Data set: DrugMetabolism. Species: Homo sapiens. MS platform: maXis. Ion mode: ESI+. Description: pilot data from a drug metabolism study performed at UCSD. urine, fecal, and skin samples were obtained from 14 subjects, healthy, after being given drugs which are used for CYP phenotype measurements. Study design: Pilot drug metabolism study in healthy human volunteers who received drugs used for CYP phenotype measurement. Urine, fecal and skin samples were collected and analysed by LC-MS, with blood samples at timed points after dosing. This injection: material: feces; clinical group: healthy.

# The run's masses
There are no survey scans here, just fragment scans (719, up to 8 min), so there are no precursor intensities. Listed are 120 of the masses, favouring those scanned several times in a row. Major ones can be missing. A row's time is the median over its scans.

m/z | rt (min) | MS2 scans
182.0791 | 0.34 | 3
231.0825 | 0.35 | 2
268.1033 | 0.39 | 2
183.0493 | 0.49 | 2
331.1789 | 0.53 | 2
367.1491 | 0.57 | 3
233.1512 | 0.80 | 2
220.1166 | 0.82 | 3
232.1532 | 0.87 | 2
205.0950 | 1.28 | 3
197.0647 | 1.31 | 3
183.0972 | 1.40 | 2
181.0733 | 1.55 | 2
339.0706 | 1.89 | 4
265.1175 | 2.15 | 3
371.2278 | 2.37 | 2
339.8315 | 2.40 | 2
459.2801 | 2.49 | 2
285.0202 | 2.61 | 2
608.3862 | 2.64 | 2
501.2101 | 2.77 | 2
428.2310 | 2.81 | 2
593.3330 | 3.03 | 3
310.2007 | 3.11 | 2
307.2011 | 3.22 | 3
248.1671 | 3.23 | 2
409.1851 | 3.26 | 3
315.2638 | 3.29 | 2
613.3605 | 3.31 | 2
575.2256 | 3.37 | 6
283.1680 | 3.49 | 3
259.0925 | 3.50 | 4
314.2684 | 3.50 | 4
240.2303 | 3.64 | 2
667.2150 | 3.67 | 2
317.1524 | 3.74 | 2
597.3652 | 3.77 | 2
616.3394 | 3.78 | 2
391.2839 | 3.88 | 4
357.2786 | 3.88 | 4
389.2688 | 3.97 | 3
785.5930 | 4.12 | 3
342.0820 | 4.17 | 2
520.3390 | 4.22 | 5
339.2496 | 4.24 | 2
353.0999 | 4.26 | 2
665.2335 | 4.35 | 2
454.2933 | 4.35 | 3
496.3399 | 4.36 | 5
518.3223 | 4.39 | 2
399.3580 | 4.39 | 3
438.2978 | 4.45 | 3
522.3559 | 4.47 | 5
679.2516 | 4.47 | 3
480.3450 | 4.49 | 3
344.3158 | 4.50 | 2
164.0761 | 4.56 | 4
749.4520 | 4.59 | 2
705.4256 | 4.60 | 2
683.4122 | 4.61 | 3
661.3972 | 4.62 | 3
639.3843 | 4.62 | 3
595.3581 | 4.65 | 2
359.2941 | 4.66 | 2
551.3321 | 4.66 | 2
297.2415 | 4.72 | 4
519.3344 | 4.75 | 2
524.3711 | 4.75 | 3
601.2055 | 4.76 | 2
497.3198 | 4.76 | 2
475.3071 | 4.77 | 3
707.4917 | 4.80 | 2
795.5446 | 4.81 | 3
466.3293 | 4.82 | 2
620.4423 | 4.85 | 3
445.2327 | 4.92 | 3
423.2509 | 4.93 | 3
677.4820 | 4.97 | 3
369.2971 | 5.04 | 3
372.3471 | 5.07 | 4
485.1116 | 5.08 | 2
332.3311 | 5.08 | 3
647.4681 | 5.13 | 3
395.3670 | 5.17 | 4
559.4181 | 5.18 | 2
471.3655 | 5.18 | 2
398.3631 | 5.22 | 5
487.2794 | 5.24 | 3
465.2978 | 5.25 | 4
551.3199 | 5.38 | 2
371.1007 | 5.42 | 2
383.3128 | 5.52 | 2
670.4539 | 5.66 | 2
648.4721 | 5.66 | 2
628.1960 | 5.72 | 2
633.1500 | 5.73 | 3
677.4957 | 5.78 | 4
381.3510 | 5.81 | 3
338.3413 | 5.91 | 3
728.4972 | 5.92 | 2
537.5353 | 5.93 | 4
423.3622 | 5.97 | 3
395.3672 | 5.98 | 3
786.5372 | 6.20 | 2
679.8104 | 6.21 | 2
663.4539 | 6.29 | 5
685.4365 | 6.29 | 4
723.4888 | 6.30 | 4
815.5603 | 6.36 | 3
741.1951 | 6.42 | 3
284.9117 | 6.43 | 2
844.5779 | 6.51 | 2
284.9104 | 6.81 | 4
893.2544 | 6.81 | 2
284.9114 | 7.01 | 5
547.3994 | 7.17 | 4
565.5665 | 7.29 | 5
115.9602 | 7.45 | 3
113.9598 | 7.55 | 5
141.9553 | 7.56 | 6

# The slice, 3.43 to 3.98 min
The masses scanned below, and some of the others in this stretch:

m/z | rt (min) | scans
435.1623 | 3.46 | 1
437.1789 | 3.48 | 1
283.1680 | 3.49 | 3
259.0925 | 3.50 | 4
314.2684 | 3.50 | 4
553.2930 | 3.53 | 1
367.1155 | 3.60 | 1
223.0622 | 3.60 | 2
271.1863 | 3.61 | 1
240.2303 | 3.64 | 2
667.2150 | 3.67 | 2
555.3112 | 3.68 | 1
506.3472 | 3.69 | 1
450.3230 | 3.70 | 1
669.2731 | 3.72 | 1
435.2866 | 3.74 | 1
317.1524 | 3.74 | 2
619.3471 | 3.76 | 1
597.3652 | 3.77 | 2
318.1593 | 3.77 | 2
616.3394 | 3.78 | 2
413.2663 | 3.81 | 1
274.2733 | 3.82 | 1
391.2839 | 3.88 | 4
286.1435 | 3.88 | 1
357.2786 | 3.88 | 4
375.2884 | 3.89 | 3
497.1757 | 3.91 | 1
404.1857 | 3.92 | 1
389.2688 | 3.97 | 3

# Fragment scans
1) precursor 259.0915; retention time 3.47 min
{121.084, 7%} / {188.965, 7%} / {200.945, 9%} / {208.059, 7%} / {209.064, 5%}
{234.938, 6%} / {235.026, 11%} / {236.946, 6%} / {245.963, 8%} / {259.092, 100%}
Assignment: Best ion formula, uncertain: C13H16NaO4+. A better scan would help confirm this.

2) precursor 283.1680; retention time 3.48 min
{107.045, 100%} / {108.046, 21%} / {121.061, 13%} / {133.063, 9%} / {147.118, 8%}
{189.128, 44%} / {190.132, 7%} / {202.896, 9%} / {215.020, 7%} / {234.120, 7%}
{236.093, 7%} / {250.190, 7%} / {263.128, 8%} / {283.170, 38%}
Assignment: Best ion formula, uncertain: C19H23O2+. A better scan would help confirm this. Much of the strong signal is not assigned to this ion.

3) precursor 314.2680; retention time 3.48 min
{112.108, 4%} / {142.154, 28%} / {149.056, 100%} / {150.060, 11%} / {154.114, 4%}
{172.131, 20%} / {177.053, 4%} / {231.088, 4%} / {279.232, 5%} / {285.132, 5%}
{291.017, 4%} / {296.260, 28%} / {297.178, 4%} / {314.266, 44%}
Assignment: The ion is C18H36NO3+. A better scan would help confirm this. Much of the strong signal is not assigned to this ion.

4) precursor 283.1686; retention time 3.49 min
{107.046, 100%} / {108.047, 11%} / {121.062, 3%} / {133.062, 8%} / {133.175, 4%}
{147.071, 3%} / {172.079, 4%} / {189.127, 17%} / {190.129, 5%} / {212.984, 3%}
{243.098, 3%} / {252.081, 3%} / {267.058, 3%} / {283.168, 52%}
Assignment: Best ion formula, uncertain: C19H23O2+. A better scan would help confirm this. Much of the strong signal is not assigned to this ion.

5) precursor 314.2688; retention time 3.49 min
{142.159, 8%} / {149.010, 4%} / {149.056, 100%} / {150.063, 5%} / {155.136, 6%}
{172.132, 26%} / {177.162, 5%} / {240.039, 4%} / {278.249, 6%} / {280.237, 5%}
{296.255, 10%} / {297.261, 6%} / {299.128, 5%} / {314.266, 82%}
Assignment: The ion is C18H36NO3+. A better scan would help confirm this.

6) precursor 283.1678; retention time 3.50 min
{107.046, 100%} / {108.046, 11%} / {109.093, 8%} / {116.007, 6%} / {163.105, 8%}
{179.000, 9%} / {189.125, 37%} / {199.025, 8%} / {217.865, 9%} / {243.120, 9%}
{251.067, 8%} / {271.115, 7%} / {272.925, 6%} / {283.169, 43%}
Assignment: Best ion formula, uncertain: C19H23O2+. A better scan would help confirm this. Much of the strong signal is not assigned to this ion.

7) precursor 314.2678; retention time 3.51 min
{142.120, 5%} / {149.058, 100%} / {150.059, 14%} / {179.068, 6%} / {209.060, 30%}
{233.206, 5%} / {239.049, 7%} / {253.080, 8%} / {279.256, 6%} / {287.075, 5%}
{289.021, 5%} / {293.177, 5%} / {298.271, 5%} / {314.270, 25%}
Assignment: The ion is C18H36NO3+. A better scan would help confirm this. Much of the strong signal is not assigned to this ion.

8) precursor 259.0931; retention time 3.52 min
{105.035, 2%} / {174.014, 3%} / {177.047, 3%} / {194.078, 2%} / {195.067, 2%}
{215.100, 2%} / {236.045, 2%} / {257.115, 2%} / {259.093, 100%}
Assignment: Best ion formula, uncertain: C13H16NaO4+. A better scan would help confirm this.

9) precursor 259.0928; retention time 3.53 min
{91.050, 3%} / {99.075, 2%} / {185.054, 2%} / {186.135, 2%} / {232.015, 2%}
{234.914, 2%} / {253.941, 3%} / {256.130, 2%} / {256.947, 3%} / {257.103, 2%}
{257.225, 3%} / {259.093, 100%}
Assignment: Best ion formula, uncertain: C13H16NaO4+. A better scan would help confirm this.

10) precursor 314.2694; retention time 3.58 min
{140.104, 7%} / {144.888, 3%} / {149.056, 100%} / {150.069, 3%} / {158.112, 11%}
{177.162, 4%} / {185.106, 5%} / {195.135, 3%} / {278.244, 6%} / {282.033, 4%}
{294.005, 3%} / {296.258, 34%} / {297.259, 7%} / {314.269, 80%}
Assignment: Assigned product ions: 296.258 C18H34NO2+, 278.244 C18H32NO+. Best ion formula, uncertain: C18H36NO3+.

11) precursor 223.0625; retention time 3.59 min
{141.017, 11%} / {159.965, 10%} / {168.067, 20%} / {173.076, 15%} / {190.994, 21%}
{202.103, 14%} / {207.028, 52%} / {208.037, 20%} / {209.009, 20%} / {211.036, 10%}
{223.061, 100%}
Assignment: Reads as siloxane background ion. A better scan would help confirm this.

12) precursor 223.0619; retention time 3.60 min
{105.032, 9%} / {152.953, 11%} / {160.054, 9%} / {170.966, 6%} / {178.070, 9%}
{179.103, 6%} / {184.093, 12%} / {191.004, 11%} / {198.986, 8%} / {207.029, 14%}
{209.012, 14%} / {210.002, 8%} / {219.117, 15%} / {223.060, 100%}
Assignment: Reads as siloxane background ion. A better scan would help confirm this.

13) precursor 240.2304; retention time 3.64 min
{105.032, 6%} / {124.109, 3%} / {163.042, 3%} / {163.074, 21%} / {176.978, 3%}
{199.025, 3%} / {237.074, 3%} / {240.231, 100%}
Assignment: Best ion formula, uncertain: C15H30NO+. May be an in-source fragment.

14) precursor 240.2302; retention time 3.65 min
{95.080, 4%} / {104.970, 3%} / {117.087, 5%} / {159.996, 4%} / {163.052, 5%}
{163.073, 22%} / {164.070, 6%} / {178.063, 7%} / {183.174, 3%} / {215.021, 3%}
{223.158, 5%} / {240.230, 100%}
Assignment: Best ion formula, uncertain: C15H30NO+. May be an in-source fragment.

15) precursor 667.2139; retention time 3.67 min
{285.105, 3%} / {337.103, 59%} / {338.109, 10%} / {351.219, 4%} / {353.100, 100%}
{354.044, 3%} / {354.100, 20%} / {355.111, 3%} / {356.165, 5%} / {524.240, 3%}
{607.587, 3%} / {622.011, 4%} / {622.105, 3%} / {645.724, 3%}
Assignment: Ranked ion formulas (unconfirmed): C31H40O14P+, score 0.17.

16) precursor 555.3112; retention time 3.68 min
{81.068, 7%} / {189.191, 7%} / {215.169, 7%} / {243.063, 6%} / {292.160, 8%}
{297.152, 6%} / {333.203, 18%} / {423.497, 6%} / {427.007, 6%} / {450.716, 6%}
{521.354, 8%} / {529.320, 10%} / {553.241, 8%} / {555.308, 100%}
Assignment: Best ion formula, uncertain: C27H48NaO10+. This ion alone may not settle the call.

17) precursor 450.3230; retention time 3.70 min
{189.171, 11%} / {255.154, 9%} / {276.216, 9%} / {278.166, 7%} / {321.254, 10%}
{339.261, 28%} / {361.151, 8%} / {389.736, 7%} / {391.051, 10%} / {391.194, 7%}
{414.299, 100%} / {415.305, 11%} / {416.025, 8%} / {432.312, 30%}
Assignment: Ion C26H44NO5+, likely [M+H]+ of C26H43NO5; structure open.

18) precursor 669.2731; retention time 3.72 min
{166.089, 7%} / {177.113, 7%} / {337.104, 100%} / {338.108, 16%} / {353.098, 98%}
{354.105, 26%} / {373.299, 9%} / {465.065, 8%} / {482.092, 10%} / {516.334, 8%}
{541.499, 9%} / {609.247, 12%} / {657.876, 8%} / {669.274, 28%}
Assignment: Neutral losses: C2H4O2 to 609.247.

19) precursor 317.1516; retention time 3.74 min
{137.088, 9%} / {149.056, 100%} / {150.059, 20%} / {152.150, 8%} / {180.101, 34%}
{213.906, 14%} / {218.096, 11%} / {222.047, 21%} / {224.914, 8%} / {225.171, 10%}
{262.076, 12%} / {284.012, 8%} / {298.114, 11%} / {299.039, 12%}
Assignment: Ion C17H21N2O4+, likely [M+H]+ of C17H20N2O4; structure open. A better scan would help confirm this.

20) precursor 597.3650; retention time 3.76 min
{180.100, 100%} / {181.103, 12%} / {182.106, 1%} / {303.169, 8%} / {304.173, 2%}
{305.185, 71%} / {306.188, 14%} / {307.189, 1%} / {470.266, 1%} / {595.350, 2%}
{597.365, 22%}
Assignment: Peaks explained: 305.185 C17H25N2O3+, 303.169 C17H23N2O3+. Likely Stercobilinogen, CCC1C(=O)NC(Cc2[nH]c(Cc3[nH]c(CC4NC(=O)C(C)C4CC)c(C)c3CCC(=O)O)c(CCC(=O)O)c2C)C1C (C33H48N4O6, [M+H]+). Class: Tetrapyrroles and derivatives.
Structure candidates for C33H48N4O6 [M+H]+, most likely first:
  Stercobilinogen, CCC1C(=O)NC(Cc2[nH]c(Cc3[nH]c(CC4NC(=O)C(C)C4CC)c(C)c3CCC(=O)O)c(CCC(=O)O)c2C)C1C, p=0.72
  something else, p=0.28

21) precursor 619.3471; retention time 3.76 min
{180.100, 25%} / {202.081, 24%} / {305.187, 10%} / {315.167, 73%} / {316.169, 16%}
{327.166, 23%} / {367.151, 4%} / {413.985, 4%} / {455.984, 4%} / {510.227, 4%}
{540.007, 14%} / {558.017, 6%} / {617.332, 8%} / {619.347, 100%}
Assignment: Elutes with scan 20, and the two masses fit one molecule, C33H48N4O6, as [M+H]+ there and [M+Na]+ here. Tentatively Stercobilinogen, CCC1C(=O)NC(Cc2[nH]c(Cc3[nH]c(CC4NC(=O)C(C)C4CC)c(C)c3CCC(=O)O)c(CCC(=O)O)c2C)C1C (C33H48N4O6, [M+Na]+).
Structure candidates for C33H48N4O6 [M+Na]+, most likely first:
  Stercobilinogen, CCC1C(=O)NC(Cc2[nH]c(Cc3[nH]c(CC4NC(=O)C(C)C4CC)c(C)c3CCC(=O)O)c(CCC(=O)O)c2C)C1C, p=0.69
  something else, p=0.31

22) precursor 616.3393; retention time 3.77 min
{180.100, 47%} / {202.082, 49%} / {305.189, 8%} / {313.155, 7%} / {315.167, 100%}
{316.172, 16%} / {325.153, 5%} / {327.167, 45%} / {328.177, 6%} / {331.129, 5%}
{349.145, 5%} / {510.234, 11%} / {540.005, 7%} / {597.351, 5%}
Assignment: Best ion formula, uncertain: C30H50NO12+. This ion alone may not settle the call.

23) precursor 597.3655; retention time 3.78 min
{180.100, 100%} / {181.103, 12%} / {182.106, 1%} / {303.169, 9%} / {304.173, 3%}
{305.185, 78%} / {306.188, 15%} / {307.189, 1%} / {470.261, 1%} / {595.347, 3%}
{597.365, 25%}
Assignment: Fragment formulas: 303.169 C17H23N2O3+, 180.100 C10H14NO2+. Likely Stercobilinogen, CCC1C(=O)NC(Cc2[nH]c(Cc3[nH]c(CC4NC(=O)C(C)C4CC)c(C)c3CCC(=O)O)c(CCC(=O)O)c2C)C1C (C33H48N4O6, [M+H]+). Class: Tetrapyrroles and derivatives.
Structure candidates for C33H48N4O6 [M+H]+, most likely first:
  Stercobilinogen, CCC1C(=O)NC(Cc2[nH]c(Cc3[nH]c(CC4NC(=O)C(C)C4CC)c(C)c3CCC(=O)O)c(CCC(=O)O)c2C)C1C, p=0.72
  something else, p=0.28

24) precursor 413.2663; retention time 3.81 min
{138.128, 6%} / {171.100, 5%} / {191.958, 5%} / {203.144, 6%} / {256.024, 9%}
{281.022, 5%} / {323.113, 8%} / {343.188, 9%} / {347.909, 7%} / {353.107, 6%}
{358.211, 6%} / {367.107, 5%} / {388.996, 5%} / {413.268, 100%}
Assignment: Best ion formula, uncertain: C24H38NaO4+. A better scan would help confirm this.

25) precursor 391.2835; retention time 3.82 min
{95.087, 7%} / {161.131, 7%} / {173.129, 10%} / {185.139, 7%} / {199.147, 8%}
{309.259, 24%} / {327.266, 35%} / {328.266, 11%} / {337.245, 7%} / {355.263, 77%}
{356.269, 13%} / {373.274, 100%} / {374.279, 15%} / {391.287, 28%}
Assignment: Fragment formulas: 373.274 C24H37O3+, 355.263 C24H35O2+, 327.266 C23H35O+, 309.259 C23H33+. The ion is C24H39O4+. Class: Steroids and steroid derivatives.

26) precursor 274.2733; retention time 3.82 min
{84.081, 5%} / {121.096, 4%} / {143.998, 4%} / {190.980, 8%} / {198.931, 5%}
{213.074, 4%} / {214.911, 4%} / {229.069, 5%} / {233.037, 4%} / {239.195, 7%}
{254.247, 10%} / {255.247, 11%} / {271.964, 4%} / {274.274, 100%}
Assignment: Best ion formula, uncertain: C16H36NO2+. A better scan would help confirm this.

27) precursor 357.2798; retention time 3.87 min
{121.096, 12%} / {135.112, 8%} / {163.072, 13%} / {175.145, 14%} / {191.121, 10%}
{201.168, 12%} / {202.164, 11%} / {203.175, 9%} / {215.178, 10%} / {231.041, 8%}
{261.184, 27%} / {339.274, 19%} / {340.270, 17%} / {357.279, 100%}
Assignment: The ion is C24H37O2+. A better scan would help confirm this.

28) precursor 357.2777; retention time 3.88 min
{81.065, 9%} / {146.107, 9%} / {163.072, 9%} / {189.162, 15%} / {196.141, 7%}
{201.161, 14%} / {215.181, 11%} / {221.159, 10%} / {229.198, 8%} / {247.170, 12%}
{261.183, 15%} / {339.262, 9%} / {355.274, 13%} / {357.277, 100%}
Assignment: The ion is C24H37O2+. A better scan would help confirm this.

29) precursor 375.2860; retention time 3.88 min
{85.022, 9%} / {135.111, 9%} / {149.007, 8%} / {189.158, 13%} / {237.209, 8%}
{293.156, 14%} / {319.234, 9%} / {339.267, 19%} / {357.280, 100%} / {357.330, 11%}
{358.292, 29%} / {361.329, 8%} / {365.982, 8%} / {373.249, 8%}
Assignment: Assigned ions: 357.280 C24H37O2+, 339.267 C24H35O+. Best ion formula, uncertain: C24H39O3+.

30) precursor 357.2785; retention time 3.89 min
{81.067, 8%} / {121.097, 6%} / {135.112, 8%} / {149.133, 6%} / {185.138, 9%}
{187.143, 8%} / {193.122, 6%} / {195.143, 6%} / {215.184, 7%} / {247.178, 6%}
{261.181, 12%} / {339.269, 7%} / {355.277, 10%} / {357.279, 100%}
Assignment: The ion is C24H37O2+. A better scan would help confirm this.

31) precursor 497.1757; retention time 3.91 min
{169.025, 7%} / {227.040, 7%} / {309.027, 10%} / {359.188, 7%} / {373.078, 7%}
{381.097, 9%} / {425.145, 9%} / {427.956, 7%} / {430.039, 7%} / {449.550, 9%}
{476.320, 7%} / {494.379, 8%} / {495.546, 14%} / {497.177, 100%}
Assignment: Best ion formula, uncertain: C25H30NaO9+. A better scan would help confirm this.

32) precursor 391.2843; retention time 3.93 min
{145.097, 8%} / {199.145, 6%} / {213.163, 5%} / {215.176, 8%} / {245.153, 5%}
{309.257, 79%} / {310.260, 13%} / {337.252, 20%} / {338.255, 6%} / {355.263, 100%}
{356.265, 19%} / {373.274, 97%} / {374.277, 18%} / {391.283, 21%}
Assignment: Peaks explained: 373.274 C24H37O3+, 355.263 C24H35O2+. C24H38O4, seen as [M+H]+. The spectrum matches 12-Ketolithocholic acid, CC(CCC(=O)O)C1CCC2C3CCC4CC(O)CCC4(C)C3CC(=O)C12C (MSI level 2). Belongs to Steroids and steroid derivatives.

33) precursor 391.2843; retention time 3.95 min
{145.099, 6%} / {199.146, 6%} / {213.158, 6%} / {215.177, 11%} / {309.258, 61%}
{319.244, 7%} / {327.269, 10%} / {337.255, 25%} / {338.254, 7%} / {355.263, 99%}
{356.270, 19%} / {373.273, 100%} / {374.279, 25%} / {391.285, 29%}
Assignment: Neutral losses: H2O (water) to 373.273, H4O2 (two waters) to 355.263. [M+H]+ of 12-Ketolithocholic acid (C24H38O4); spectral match. CC(CCC(=O)O)C1CCC2C3CCC4CC(O)CCC4(C)C3CC(=O)C12C

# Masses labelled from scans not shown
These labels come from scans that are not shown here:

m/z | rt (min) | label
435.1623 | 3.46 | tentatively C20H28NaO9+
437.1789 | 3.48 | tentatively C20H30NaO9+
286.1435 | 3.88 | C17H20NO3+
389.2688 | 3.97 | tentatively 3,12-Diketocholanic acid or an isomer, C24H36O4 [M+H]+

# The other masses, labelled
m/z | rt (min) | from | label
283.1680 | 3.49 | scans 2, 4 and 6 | tentatively C19H23O2+ (the spectrum may be mixed)
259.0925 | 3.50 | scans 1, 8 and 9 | tentatively C13H16NaO4+
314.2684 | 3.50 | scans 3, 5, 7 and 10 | probably C18H36NO3+ (the spectrum may be mixed)
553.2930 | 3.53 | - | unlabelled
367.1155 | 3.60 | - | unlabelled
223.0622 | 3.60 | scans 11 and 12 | probably a siloxane background ion
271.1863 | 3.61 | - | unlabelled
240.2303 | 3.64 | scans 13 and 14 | tentatively C15H30NO+
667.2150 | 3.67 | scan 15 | unlabelled
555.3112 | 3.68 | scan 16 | tentatively C27H48NaO10+
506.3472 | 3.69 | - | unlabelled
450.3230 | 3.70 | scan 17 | probably C26H43NO5 [M+H]+
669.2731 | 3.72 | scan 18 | unlabelled
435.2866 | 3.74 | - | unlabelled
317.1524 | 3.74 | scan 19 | probably C17H20N2O4 [M+H]+
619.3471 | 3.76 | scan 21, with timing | probably [M+Na]+ of the molecule that gives 597.3652 (likely Stercobilinogen)
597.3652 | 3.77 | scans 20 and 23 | likely Stercobilinogen, C33H48N4O6 [M+H]+
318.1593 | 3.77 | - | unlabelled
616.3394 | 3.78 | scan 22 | tentatively C30H50NO12+
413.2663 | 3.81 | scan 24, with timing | probably [M+Na]+ of the molecule that gives 391.2839 (putatively 12-Ketolithocholic acid)
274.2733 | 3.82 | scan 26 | tentatively C16H36NO2+
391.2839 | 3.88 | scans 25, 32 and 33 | putatively 12-Ketolithocholic acid, C24H38O4 [M+H]+
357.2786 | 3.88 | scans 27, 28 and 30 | probably C24H37O2+
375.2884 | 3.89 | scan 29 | tentatively C24H39O3+
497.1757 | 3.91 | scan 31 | tentatively C25H30NaO9+
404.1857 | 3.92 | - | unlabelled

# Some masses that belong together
- At 3.77 min, 2 masses probably come from one molecule, likely Stercobilinogen (C33H48N4O6): 597.3652 [M+H]+ and 619.3471 [M+Na]+.
- At 3.88 min, 2 masses probably come from one molecule, putatively 12-Ketolithocholic acid (C24H38O4): 391.2839 [M+H]+ and 413.2663 [M+Na]+.